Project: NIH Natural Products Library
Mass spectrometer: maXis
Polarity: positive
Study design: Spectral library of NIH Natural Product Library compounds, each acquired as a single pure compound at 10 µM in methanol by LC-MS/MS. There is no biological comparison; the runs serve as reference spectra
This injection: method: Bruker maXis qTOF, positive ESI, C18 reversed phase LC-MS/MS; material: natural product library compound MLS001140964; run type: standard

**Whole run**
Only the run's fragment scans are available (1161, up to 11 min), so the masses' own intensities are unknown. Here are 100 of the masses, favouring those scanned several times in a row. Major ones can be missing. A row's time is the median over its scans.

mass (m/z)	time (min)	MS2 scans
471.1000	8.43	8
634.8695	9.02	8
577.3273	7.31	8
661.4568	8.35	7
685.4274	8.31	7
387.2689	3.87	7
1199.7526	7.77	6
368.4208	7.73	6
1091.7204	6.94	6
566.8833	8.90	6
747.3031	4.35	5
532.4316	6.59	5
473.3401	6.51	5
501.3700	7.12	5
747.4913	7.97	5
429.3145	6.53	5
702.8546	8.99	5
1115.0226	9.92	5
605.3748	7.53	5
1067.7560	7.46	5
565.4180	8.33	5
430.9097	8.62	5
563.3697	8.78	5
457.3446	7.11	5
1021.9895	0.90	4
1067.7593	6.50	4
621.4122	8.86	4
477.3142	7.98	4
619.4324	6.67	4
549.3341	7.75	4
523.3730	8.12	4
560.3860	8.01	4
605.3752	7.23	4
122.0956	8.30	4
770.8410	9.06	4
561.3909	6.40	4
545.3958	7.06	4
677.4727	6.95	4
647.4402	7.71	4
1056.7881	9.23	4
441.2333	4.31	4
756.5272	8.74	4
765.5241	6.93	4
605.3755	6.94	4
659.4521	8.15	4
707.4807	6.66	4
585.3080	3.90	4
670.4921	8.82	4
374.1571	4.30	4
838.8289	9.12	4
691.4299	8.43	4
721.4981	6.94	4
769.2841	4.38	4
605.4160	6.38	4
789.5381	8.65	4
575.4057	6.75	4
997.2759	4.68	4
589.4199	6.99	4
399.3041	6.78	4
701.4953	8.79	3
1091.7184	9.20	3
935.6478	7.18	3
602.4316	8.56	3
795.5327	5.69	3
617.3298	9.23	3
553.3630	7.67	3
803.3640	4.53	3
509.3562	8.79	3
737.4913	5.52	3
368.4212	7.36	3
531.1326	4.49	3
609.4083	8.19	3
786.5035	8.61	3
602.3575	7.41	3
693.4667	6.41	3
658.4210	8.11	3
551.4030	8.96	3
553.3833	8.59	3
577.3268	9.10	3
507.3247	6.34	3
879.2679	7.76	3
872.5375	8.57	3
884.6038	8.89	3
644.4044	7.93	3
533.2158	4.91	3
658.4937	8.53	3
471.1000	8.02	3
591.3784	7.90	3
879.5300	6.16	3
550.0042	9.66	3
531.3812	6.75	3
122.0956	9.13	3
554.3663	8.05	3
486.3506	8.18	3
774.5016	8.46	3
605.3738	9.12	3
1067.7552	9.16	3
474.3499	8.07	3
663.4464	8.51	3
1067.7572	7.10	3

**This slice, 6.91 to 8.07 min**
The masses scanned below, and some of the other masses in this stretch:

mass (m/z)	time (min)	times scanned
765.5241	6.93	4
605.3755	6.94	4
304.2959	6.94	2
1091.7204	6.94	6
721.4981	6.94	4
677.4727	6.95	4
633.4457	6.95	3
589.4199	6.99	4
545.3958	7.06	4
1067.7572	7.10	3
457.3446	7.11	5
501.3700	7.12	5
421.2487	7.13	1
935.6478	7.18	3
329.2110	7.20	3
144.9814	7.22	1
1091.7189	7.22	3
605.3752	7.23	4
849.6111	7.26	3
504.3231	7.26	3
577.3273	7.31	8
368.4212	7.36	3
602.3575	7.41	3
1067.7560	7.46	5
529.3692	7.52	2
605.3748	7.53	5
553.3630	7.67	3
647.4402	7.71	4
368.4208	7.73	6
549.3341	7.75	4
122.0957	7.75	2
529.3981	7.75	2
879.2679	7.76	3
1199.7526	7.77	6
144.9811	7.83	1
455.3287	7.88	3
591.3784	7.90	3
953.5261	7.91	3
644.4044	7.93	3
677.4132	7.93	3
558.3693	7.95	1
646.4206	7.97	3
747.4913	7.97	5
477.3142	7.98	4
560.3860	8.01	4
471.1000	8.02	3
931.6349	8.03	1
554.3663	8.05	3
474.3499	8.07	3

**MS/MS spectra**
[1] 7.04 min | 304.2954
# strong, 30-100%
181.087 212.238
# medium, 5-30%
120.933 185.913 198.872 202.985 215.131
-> Tentative composition C21H38N+. A better scan would help confirm this. Some main peaks are unassigned, so the spectrum may be mixed.

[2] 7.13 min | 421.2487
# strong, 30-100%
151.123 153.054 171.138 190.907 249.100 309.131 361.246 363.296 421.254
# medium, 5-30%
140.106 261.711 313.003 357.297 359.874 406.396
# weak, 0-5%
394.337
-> Candidate ion formulas, none certain: C26H33N2O3+, score 0.15.

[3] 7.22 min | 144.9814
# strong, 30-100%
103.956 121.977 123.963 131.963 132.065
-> Tentative composition C5H2N2NaS+. A better scan would help confirm this. Some main peaks are unassigned, so the spectrum may be mixed.

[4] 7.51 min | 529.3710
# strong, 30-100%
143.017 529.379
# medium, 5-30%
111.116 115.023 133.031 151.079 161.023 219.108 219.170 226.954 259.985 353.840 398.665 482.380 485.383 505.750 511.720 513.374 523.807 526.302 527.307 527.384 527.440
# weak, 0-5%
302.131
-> Neutral losses: CO2 to 485.383. Small ions: 111.116 C8H15+.

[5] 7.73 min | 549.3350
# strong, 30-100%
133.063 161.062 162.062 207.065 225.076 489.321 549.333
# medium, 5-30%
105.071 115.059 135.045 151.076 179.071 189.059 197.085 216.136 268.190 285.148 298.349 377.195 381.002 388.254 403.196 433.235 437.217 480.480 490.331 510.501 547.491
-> Candidate ion formulas, none certain: C30H49N2O5S+, score 0.12. Neutral losses: C2H4O2 to 489.321.

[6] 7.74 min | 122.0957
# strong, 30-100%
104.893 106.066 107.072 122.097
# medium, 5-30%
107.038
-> Ion C8H12N+, likely [M+H]+ of C8H11N; structure open.
Peak assignments: 122.097 precursor | 106.066 C7H8N+ (CH4 lost)
Possible structures for C8H11N [M+H]+ (probability): N,N-Dimethylaniline, CN(C)c1ccccc1, p=0.48 | not listed, p=0.52

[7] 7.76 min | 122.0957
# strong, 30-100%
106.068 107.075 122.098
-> Ion formula C8H12N+; adduct and structure open. A better scan would help confirm this.

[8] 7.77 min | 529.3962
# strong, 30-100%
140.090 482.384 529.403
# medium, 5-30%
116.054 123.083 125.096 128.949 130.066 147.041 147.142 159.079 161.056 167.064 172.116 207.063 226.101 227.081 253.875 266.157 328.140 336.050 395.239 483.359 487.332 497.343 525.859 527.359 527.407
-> Neutral losses: C2H6O to 483.359. Small ions: 123.083 C8H11O+.

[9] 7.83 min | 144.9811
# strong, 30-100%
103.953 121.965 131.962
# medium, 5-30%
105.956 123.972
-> Tentative composition C2H7ClO3P+. Some main peaks are unassigned, so the spectrum may be mixed.

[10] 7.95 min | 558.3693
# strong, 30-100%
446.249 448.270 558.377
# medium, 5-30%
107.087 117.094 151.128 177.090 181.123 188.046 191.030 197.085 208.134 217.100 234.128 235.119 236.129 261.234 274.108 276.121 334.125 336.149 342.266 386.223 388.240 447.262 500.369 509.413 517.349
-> Candidate ion formulas, none certain: C33H53NO4P+, score 0.09. Small ions: 107.087 C8H11+.

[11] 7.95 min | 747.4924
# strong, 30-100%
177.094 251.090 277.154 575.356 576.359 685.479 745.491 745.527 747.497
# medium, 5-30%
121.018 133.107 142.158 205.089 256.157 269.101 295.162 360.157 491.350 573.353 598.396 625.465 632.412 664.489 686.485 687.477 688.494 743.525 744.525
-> Neutral losses: C2H4O2 to 687.477. Small ions: 142.158 C9H20N+.

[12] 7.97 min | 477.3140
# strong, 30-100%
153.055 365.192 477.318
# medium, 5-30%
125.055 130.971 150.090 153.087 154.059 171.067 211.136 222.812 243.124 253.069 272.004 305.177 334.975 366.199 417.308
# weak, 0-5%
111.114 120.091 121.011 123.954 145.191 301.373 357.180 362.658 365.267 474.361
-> Ion C26H46NaO6+, likely [M+Na]+ of C26H46O6; structure open. A better scan would help confirm this.
Peak assignments: 477.318 precursor | 365.192 C18H30NaO6+ | 243.124 C12H19O5+ | 211.136 C12H19O3+ | 171.067 C8H11O4+ | 153.055 C8H9O3+

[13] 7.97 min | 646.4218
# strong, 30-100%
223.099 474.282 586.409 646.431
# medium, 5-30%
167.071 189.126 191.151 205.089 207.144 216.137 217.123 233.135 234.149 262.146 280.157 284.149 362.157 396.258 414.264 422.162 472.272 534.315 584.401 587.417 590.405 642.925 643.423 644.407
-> Candidate ion formulas, none certain: C37H61NO6P+, score 0.08. Neutral losses: C2H4O2 to 586.409.

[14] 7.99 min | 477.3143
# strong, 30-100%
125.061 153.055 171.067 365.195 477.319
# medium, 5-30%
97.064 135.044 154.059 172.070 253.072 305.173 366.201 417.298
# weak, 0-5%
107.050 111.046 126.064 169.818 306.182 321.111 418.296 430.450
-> Ion C26H46NaO6+, likely [M+Na]+ of C26H46O6; structure open.
Peak assignments: 477.319 precursor | 417.298 C24H42NaO4+ (C2H4O2 lost) | 365.195 C18H30NaO6+ | 305.173 C16H26NaO4+ | 171.067 C8H11O4+ | 153.055 C8H9O3+ | 135.044 C8H7O2+ | 125.061 C7H9O2+ | 107.050 C7H7O+
Possible structures for C26H46O6 [M+Na]+ (probability): CCCCC(CC)COC(=O)C1CCC(OC(C)=O)CC1C(=O)OCC(CC)CCCC (in silico), p=0.06 | CCCCC(CC)COC(=O)C1CC(OC(C)=O)CC(C(=O)OCC(CC)CCCC)C1 (in silico), p=0.04 | not listed, p=0.90

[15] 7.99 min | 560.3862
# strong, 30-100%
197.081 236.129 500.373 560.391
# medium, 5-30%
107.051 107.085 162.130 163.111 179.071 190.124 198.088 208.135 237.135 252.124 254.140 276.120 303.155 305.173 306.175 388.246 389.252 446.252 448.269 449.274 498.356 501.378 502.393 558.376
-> Ion C31H55NNaO6+, likely [M+Na]+ of C31H55NO6; structure open.
Peak assignments: 560.391 precursor | 500.373 C29H51NNaO4+ (C2H4O2 lost) | 448.269 C23H39NNaO6+ | 446.252 C23H37NNaO6+ | 388.246 C21H35NNaO4+ | 303.155 C16H24NaO4+ | 276.120 C13H19NNaO4+ | 237.135 C10H21O6+ | 208.135 C12H18NO2+ | 198.088 C11H13NNaO+ | 190.124 C12H16NO+ | 179.071 C10H11O3+ | 162.130 C11H16N+ | 107.051 C7H7O+

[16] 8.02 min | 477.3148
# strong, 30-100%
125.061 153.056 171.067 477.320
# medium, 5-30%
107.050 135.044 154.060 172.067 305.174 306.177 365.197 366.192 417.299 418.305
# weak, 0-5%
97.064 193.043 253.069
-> Ion C26H46NaO6+, likely [M+Na]+ of C26H46O6; structure open.
Peak assignments: 477.320 precursor | 417.299 C24H42NaO4+ (C2H4O2 lost) | 365.197 C18H30NaO6+ | 305.174 C16H26NaO4+ | 171.067 C8H11O4+ | 153.056 C8H9O3+ | 135.044 C8H7O2+ | 125.061 C7H9O2+ | 107.050 C7H7O+
Possible structures for C26H46O6 [M+Na]+ (probability): CCCCC(CC)COC(=O)C1CCC(OC(C)=O)CC1C(=O)OCC(CC)CCCC (in silico), p=0.06 | CCCCC(CC)COC(=O)C1CC(OC(C)=O)CC(C(=O)OCC(CC)CCCC)C1 (in silico), p=0.04 | not listed, p=0.90

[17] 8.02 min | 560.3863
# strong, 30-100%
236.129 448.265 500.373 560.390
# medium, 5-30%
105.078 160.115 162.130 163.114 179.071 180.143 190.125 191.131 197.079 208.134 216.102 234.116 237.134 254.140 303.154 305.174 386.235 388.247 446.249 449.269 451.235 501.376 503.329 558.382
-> Ion C31H55NNaO6+, likely [M+Na]+ of C31H55NO6; structure open.
Peak assignments: 560.390 precursor | 500.373 C29H51NNaO4+ (C2H4O2 lost) | 448.265 C23H39NNaO6+ | 446.249 C23H37NNaO6+ | 388.247 C21H35NNaO4+ | 386.235 C21H33NNaO4+ | 254.140 C13H20NO4+ | 236.129 C13H18NO3+ | 234.116 C13H16NO3+ | 208.134 C12H18NO2+ | 197.079 C8H14NaO4+ | 190.125 C12H16NO+ | 179.071 C10H11O3+ | 163.114 C11H15O+

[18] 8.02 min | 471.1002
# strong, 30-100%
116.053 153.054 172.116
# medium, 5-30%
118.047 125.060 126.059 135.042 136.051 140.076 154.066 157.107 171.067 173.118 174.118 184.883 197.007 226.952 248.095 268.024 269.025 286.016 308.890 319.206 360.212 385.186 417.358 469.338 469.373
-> Neutral losses: C8H13NO5 to 268.024.

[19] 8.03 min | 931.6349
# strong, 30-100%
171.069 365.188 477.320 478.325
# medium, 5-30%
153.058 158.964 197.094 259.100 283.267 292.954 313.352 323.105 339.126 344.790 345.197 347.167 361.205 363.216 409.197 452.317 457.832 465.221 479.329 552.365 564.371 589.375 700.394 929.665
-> Appears at about the same time as scan 12, and the two masses fit one molecule, C26H46O6, as [M+Na]+ there and [2M+Na]+ here. The ion is then C52H92NaO12+.
Peak assignments: 361.205 C21H29O5+ | 283.267 C18H35O2+ | 197.094 C12H14NaO+

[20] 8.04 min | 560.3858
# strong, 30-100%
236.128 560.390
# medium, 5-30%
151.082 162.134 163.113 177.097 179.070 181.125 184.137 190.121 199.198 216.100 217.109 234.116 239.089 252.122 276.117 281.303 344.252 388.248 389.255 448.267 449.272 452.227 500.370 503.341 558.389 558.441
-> Ion C31H55NNaO6+, likely [M+Na]+ of C31H55NO6; structure open. A better scan would help confirm this.
Peak assignments: 560.390 precursor | 503.341 C28H48NaO6+ (C3H7N lost) | 500.370 C29H51NNaO4+ (C2H4O2 lost) | 448.267 C23H39NNaO6+ | 388.248 C21H35NNaO4+ | 234.116 C13H16NO3+ | 217.109 C10H17O5+ | 190.121 C10H17NNaO+ | 181.125 C11H17O2+ | 163.113 C11H15O+

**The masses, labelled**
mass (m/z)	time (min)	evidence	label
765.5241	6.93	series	likely a PEG-type polymer or detergent, in a series 44.026 Da apart in neutral mass
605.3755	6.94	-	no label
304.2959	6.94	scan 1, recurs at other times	tentatively C21H38N+ (the spectrum may be mixed) (perhaps background, or a peak's tail)
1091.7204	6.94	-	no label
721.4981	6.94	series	likely a PEG-type polymer or detergent, in a series 44.026 Da apart in neutral mass
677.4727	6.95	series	likely a PEG-type polymer or detergent, in a series 44.026 Da apart in neutral mass
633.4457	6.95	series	likely a PEG-type polymer or detergent, in a series 44.026 Da apart in neutral mass
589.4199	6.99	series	likely a PEG-type polymer or detergent, in a series 44.026 Da apart in neutral mass
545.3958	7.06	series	likely a PEG-type polymer or detergent, in a series 44.026 Da apart in neutral mass
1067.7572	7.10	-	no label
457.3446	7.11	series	likely a PEG-type polymer or detergent, in a series 44.026 Da apart in neutral mass
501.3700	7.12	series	likely a PEG-type polymer or detergent, in a series 44.026 Da apart in neutral mass
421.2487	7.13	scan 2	no label
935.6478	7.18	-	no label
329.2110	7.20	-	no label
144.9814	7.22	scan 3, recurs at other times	tentatively C5H2N2NaS+ (the spectrum may be mixed) (perhaps background, or a peak's tail)
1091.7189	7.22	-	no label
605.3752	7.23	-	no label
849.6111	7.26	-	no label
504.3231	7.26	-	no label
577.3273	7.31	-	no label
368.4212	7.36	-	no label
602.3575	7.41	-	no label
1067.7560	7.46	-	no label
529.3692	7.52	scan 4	no label
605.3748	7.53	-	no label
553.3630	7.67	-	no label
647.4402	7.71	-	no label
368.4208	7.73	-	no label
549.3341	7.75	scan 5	no label
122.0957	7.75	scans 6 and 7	probably C8H11N [M+H]+
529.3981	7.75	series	likely a PEG-type polymer or detergent, in a series 44.026 Da apart in neutral mass
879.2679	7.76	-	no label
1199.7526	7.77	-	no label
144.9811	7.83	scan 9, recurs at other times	tentatively C2H7ClO3P+ (the spectrum may be mixed) (perhaps background, or a peak's tail)
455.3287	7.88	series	likely a PEG-type polymer or detergent, in a series 44.026 Da apart in neutral mass
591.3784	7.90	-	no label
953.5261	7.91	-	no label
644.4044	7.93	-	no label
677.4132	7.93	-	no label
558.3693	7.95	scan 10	no label
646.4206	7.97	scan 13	no label
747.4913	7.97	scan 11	no label
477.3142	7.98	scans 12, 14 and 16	probably C26H46O6 [M+Na]+
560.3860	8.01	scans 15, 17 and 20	probably C31H55NO6 [M+Na]+
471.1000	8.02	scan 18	no label
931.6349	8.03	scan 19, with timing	probably [2M+Na]+ of the molecule that gives 477.3142 (C26H46O6)
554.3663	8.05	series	likely a PEG-type polymer or detergent, in a series 44.026 Da apart in neutral mass
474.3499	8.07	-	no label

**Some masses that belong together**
- At 7.98 min, 2 masses probably come from one molecule, C26H46O6: 477.3142 [M+Na]+ and 931.6349 [2M+Na]+.